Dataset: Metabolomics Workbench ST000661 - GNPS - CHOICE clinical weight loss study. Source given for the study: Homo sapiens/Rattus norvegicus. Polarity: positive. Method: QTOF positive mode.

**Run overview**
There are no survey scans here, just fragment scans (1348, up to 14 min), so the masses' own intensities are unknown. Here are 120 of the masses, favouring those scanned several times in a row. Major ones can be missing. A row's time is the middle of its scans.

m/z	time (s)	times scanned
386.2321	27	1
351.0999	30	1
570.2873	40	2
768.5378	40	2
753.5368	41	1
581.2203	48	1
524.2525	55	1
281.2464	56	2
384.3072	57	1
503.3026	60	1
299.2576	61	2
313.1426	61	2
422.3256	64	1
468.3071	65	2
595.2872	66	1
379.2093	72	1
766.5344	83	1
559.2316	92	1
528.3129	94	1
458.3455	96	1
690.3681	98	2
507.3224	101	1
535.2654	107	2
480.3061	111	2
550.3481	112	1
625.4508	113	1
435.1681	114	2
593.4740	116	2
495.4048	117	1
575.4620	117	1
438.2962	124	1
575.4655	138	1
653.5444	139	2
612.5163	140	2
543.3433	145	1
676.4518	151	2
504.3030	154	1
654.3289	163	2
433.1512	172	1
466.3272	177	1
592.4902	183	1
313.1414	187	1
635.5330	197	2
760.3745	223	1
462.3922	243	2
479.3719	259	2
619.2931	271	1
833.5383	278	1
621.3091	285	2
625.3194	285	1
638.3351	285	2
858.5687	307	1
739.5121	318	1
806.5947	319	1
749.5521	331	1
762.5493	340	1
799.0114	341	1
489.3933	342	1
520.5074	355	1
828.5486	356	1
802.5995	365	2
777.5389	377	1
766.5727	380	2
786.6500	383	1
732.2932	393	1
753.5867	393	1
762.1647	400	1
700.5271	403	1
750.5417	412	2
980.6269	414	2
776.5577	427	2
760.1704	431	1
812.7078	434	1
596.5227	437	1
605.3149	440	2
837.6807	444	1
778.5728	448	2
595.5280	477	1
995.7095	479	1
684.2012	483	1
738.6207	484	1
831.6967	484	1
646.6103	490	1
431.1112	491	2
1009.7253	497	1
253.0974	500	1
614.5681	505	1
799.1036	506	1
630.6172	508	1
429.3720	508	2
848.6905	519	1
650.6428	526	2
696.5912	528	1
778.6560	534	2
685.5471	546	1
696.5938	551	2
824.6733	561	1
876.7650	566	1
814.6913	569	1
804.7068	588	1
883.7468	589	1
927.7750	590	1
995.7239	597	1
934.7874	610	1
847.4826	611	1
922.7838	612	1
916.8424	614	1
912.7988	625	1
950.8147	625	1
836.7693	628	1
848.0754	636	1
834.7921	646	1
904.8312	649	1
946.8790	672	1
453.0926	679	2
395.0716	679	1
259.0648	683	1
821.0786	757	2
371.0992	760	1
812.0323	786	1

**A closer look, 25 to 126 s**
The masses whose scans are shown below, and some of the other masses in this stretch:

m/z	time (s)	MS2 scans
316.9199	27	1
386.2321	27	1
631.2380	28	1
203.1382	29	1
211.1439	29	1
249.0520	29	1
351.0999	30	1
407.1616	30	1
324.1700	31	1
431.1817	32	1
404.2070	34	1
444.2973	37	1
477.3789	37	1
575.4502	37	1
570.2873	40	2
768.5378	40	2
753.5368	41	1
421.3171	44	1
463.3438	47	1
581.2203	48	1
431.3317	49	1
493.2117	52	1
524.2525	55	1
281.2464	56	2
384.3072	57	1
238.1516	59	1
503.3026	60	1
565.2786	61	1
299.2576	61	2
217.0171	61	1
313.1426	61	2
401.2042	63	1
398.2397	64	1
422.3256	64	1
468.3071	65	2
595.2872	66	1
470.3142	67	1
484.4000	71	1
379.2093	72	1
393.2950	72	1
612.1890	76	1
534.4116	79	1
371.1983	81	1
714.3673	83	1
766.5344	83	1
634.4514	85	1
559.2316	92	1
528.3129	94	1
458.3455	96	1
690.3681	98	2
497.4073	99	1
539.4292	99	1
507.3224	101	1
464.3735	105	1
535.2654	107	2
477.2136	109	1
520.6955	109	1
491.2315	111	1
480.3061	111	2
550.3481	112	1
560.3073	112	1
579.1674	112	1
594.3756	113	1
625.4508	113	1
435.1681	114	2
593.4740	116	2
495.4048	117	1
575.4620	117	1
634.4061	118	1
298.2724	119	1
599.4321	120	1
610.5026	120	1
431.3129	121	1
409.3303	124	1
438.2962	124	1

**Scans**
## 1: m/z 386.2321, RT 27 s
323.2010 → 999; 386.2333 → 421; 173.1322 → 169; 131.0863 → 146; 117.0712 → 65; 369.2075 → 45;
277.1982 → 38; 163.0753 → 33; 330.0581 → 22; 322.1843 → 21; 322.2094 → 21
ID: [M+NH4]+ of C23H28O4; best candidate, uncertain: CC(C(=O)O)c1ccc(CCCCCc2ccc(C(C)C(=O)O)cc2)cc1.
Possible structures for C23H28O4 [M+NH4]+ (probability): CC(C(=O)O)c1ccc(CCCCCc2ccc(C(C)C(=O)O)cc2)cc1, p=53% | 2-[4-[7-[4-(carboxymethyl)phenyl]heptyl]phenyl]acetic acid, O=C(O)Cc1ccc(CCCCCCCc2ccc(CC(=O)O)cc2)cc1, p=9% | CC(C(=O)O)c1ccc(CC(C)(C)Cc2ccc(C(C)C(=O)O)cc2)cc1, p=5% | not listed, p=33%
Peak assignments: m/z 386.2333 C23H32NO4+ (precursor) | m/z 369.2075 C23H29O4+ | m/z 323.2010 C22H27O2+ | m/z 173.1322 C13H17+ | m/z 131.0863 C10H11+

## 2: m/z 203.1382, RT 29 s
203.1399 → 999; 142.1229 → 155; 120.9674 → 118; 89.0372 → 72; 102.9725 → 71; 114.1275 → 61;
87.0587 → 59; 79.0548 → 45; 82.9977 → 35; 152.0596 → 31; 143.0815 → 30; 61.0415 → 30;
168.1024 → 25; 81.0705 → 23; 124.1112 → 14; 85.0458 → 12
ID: Ion formula C9H19N2O3+; adduct and structure open.

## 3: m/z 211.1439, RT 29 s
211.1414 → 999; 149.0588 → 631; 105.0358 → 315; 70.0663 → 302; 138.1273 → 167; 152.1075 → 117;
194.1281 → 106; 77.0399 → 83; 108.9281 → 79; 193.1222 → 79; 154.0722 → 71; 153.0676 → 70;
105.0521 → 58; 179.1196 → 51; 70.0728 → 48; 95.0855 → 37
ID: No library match. No formula scored well. By mass alone: 152.1075 C9H14NO+, 138.1273 C9H16N+, 95.0855 C7H11+.

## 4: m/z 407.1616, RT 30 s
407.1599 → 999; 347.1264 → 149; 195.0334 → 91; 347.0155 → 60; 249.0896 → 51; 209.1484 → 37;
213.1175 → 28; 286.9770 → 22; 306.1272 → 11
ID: Comes out with scan 1, and the two masses fit one molecule, C23H28O4, as [M+NH4]+ there and [M+K]+ here. The ion is then C23H28KO4+.

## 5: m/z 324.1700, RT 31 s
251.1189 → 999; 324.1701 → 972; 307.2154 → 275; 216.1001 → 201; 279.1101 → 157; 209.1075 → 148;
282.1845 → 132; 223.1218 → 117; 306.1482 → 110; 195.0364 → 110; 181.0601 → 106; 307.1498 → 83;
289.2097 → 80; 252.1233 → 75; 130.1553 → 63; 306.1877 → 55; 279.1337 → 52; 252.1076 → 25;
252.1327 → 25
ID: Best ion formula, uncertain: C19H22N3O2+.
Peak assignments: m/z 324.1701 C19H22N3O2+ (precursor) | m/z 251.1189 C16H15N2O+ | m/z 223.1218 C15H15N2+ | m/z 209.1075 C14H13N2+

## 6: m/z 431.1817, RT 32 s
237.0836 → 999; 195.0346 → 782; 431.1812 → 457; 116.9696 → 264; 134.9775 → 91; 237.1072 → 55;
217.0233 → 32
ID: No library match. Candidate ion formulas, none certain: C17H32N2NaO7S+, score 0.13.

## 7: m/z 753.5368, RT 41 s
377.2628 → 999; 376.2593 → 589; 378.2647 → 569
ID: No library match. Candidate ion formulas, none certain: C38H78N2O10P+, score 0.19.

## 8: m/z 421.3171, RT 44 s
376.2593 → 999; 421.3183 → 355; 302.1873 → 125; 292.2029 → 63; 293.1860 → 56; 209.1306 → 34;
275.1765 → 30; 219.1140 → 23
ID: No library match. Candidate ion formulas, none certain: C23H41N4O3+, score 0.52. If right, neutral C23H40N4O3, [M+H]+. If C23H41N4O3+: peaks explained: 376.2593 C21H34N3O3+, 293.1860 C16H25N2O3+, 292.2029 C16H26N3O2+. Mass differences fit C2H7N to 376.2593.

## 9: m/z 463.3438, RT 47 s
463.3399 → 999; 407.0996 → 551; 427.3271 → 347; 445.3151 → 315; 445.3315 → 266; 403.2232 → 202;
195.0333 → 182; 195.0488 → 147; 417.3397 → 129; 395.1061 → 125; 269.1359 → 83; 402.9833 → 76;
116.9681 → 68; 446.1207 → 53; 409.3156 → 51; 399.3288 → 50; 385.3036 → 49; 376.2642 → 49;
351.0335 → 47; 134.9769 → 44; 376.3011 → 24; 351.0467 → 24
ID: Best ion formula, uncertain: C28H47O5+. A better scan would help confirm this.

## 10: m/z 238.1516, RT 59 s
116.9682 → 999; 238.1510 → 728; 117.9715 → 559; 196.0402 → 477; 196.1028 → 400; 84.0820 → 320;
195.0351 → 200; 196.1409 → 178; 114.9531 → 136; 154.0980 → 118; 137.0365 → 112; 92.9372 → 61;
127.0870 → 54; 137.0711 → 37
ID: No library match. No formula scored well. Mass differences fit C2H2O to 196.1409. By mass alone: 127.0870 C6H11N2O+.

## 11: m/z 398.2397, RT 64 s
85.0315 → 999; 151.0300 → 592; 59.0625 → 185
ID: Best ion formula, uncertain: C21H33N3NaO3+. Another ion of the same compound would help confirm this.

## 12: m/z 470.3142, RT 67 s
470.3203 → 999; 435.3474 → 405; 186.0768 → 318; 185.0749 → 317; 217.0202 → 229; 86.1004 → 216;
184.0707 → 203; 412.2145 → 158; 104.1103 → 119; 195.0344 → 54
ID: Ion formula C22H47NO7P+; adduct and structure open. What was isolated is the M+2 isotope of that ion.

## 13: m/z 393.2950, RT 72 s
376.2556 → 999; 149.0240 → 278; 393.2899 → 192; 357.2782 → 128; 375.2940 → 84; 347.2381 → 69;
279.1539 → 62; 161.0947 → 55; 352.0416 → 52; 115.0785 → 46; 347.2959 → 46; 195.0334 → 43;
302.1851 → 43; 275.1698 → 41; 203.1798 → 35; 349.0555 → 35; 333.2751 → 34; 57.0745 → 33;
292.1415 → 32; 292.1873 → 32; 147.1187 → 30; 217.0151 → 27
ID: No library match. Candidate ion formulas, none certain: C19H41N2O6+, score 0.21.

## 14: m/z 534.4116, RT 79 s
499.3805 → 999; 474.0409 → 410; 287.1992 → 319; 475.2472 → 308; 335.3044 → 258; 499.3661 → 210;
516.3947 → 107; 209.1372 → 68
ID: Best ion formula, uncertain: C32H56NO5+. A better scan would help confirm this.
Peak assignments: m/z 499.3805 C32H51O4+ | m/z 287.1992 C19H27O2+

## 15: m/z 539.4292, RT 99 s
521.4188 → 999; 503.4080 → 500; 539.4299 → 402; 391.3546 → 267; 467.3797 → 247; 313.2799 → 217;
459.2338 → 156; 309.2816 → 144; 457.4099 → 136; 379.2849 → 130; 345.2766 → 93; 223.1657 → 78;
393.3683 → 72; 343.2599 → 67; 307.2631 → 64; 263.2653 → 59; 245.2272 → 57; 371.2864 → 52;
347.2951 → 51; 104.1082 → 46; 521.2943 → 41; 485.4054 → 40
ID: Best ion formula, uncertain: C32H59O6+. A better scan would help confirm this.
Possible structures for C32H58O6 [M+H]+ (probability): 13,20-dioxodotriacontanedioic acid, O=C(O)CCCCCCCCCCCC(=O)CCCCCCC(=O)CCCCCCCCCCCC(=O)O, p=10% | not listed, p=90%
Peak assignments: m/z 539.4299 C32H59O6+ (precursor) | m/z 521.4188 C32H57O5+ | m/z 503.4080 C32H55O4+ | m/z 379.2849 C23H39O4+ | m/z 347.2951 C23H39O2+ | m/z 307.2631 C20H35O2+ | m/z 245.2272 C18H29+

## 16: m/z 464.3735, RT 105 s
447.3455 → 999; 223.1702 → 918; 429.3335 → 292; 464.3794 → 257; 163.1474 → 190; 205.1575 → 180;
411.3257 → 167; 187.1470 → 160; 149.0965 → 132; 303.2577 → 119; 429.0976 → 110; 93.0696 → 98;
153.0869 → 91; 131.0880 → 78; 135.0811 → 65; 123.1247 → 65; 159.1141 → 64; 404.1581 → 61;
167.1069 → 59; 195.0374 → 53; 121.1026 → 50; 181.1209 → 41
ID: Ion C28H50NO4+, likely [M+NH4]+ of C28H46O4; structure open.
Peak assignments: m/z 447.3455 C28H47O4+ | m/z 411.3257 C28H43O2+ | m/z 223.1702 C14H23O2+ | m/z 167.1069 C10H15O2+ | m/z 163.1474 C12H19+ | m/z 149.0965 C10H13O+ | m/z 135.0811 C9H11O+ | m/z 93.0696 C7H9+

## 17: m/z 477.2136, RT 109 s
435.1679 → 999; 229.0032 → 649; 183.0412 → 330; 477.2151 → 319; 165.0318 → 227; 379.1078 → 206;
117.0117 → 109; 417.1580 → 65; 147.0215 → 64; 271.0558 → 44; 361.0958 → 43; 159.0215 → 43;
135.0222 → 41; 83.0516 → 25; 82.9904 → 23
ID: Best ion formula, uncertain: C22H39O7P2+. Likely class: Benzene and substituted derivatives.
Peak assignments: m/z 477.2151 C22H39O7P2+ (precursor) | m/z 435.1679 C19H33O7P2+ | m/z 417.1580 C19H31O6P2+ | m/z 379.1078 C15H25O7P2+ | m/z 361.0958 C15H23O6P2+ | m/z 229.0032 C5H11O6P2+ | m/z 165.0318 C5H10O4P+ | m/z 159.0215 C6H8O3P+ | m/z 147.0215 C5H8O3P+

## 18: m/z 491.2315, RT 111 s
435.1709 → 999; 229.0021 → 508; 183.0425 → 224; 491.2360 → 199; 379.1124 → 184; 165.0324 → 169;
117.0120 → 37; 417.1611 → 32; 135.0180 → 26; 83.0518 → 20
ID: Best ion formula, uncertain: C23H41O7P2+. Likely class: Benzene and substituted derivatives.
Peak assignments: m/z 491.2360 C23H41O7P2+ (precursor) | m/z 435.1709 C19H33O7P2+ | m/z 229.0021 C5H11O6P2+

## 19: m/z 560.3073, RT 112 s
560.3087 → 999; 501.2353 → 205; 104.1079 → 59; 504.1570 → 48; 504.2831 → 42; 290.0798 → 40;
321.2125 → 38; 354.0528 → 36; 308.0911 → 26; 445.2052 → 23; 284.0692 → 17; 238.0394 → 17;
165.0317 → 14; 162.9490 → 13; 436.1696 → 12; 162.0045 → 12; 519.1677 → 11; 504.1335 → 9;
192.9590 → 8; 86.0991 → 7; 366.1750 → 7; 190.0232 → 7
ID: Best ion formula, uncertain: C26H52KNO7P+. A better scan would help confirm this.
Peak assignments: m/z 560.3087 C26H52KNO7P+ (precursor) | m/z 504.2831 C23H48KNO6P+ | m/z 501.2353 C23H43KO7P+ | m/z 104.1079 C5H14NO+

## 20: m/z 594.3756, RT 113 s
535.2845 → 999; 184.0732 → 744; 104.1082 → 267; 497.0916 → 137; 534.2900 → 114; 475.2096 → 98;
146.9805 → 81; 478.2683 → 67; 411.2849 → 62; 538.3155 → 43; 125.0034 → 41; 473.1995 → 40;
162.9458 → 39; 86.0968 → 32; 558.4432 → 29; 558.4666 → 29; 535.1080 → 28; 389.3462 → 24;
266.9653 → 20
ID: Ion formula C29H57NO9P+; adduct and structure open. A better scan would help confirm this.

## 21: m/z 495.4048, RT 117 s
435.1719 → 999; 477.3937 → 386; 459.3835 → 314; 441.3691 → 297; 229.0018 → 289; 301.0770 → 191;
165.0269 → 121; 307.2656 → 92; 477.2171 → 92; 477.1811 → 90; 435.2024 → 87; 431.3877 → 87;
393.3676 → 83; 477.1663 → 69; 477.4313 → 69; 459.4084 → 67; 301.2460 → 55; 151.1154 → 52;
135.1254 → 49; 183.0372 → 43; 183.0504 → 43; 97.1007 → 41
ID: Best ion formula, uncertain: C30H55O5+. A better scan would help confirm this.

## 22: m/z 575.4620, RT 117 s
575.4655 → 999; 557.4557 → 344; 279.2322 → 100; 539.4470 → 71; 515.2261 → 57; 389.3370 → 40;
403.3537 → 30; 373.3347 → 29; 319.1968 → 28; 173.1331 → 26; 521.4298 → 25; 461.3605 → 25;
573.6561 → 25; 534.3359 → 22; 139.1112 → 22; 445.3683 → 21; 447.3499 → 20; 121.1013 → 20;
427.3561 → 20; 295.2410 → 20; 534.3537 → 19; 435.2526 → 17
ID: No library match. No formula scored well. By mass alone: 173.1331 C13H17+, 121.1013 C9H13+.

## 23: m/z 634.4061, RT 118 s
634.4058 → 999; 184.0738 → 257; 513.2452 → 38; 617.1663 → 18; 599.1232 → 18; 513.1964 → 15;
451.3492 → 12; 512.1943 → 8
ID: Best ion formula, uncertain: C32H61NO9P+. Likely class: Glycerophospholipids.
Peak assignments: m/z 634.4058 C32H61NO9P+ (precursor) | m/z 184.0738 C5H15NO4P+

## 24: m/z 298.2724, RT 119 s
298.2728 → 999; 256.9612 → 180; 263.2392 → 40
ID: Best ion formula, uncertain: C18H36NO2+. A better scan would help confirm this.

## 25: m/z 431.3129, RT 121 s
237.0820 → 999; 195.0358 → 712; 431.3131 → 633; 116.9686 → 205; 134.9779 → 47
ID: Best ion formula, uncertain: C25H44NaO4+. Another ion of the same compound would help confirm this. Some main peaks are unassigned, so the spectrum may be mixed.

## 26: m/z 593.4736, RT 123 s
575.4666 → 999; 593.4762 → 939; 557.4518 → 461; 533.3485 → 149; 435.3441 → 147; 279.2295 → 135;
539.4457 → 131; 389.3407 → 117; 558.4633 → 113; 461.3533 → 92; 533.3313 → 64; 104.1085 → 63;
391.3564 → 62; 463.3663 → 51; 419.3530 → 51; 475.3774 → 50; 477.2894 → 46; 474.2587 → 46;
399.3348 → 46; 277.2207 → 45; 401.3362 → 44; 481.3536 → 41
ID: Best ion formula, uncertain: C36H65O6+. A better scan would help confirm this.
Peak assignments: m/z 593.4762 C36H65O6+ (precursor) | m/z 575.4666 C36H63O5+ | m/z 558.4633 C36H62O4+• | m/z 539.4457 C36H59O3+ | m/z 481.3536 C28H49O6+ | m/z 475.3774 C30H51O4+ | m/z 419.3530 C27H47O3+ | m/z 391.3564 C26H47O2+ | m/z 389.3407 C26H45O2+

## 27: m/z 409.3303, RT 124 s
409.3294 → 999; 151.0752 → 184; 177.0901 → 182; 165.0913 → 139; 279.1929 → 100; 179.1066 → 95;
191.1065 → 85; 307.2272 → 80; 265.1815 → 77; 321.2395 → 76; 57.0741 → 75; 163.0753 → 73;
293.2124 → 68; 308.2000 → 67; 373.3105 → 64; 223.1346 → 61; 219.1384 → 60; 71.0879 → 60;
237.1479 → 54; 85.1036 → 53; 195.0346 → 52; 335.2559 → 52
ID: Best ion formula, uncertain: C25H45O4+. A better scan would help confirm this.
Peak assignments: m/z 409.3294 C25H45O4+ (precursor) | m/z 373.3105 C25H41O2+ | m/z 307.2272 C19H31O3+ | m/z 293.2124 C18H29O3+ | m/z 237.1479 C14H21O3+ | m/z 219.1384 C14H19O2+ | m/z 191.1065 C12H15O2+ | m/z 179.1066 C11H15O2+ | m/z 177.0901 C11H13O2+ | m/z 165.0913 C10H13O2+ | m/z 163.0753 C10H11O2+ | m/z 151.0752 C9H11O2+

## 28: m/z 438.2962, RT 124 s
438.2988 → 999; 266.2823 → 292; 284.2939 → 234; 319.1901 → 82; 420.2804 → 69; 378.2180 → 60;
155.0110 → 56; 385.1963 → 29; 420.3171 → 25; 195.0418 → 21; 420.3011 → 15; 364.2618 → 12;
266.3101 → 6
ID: Ion formula C21H45NO6P+; adduct and structure open. Likely class: Glycerophospholipids.
Peak assignments: m/z 438.2988 C21H45NO6P+ (precursor) | m/z 364.2618 C18H39NO4P+ | m/z 284.2939 C18H38NO+ | m/z 195.0418 C6H12O5P+ | m/z 155.0110 C3H8O5P+

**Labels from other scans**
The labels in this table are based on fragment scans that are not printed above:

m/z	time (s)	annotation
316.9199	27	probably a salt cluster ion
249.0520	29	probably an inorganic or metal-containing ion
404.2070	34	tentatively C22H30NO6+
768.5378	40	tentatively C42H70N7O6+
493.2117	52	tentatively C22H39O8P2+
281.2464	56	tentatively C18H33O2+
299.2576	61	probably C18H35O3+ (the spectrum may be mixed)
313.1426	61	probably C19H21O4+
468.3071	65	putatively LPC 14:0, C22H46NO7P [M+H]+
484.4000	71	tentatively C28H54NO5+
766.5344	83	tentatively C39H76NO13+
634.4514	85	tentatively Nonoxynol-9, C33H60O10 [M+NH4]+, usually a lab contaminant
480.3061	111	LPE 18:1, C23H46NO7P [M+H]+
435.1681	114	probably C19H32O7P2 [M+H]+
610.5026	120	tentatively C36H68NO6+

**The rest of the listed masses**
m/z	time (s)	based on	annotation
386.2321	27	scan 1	tentatively CC(C(=O)O)c1ccc(CCCCCc2ccc(C(C)C(=O)O)cc2)cc1, C23H28O4 [M+NH4]+
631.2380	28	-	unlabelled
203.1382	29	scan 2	probably C9H19N2O3+
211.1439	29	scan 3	unlabelled
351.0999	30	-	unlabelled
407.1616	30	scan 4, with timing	probably [M+K]+ of the molecule that gives 386.2321 (C23H28O4)
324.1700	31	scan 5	tentatively C19H22N3O2+
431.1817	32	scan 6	unlabelled
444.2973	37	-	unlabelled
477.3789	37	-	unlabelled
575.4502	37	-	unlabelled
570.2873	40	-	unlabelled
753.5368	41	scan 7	unlabelled
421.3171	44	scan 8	unlabelled
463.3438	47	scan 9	tentatively C28H47O5+
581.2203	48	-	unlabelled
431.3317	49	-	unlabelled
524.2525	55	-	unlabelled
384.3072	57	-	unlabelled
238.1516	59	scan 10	unlabelled
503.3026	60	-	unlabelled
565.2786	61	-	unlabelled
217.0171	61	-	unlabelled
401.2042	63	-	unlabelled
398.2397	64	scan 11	tentatively C21H33N3NaO3+
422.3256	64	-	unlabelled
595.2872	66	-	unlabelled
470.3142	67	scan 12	perhaps an isotope peak of C22H47NO7P+
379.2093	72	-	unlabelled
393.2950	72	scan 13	unlabelled
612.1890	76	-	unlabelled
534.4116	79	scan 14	tentatively C32H56NO5+
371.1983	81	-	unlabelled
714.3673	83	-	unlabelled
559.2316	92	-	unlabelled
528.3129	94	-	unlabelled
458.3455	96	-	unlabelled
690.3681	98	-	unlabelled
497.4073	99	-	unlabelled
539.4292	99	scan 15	tentatively C32H59O6+
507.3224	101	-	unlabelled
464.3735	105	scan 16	probably C28H46O4 [M+NH4]+
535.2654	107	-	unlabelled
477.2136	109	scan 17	tentatively C22H39O7P2+
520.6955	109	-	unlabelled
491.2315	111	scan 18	tentatively C23H41O7P2+
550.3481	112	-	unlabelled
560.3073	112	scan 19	tentatively C26H52KNO7P+
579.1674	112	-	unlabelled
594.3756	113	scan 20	probably C29H57NO9P+
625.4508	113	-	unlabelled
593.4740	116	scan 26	tentatively C36H65O6+
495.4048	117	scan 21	tentatively C30H55O5+
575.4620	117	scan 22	unlabelled
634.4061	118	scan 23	tentatively C32H61NO9P+
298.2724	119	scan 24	tentatively C18H36NO2+
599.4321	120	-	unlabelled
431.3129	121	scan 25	tentatively C25H44NaO4+ (the spectrum may be mixed)
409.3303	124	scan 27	tentatively C25H45O4+
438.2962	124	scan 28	C21H45NO6P+

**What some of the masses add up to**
- At 27 s, 2 masses probably come from one molecule, tentatively CC(C(=O)O)c1ccc(CCCCCc2ccc(C(C)C(=O)O)cc2)cc1 (C23H28O4): 386.2321 [M+NH4]+ and 407.1616 [M+K]+.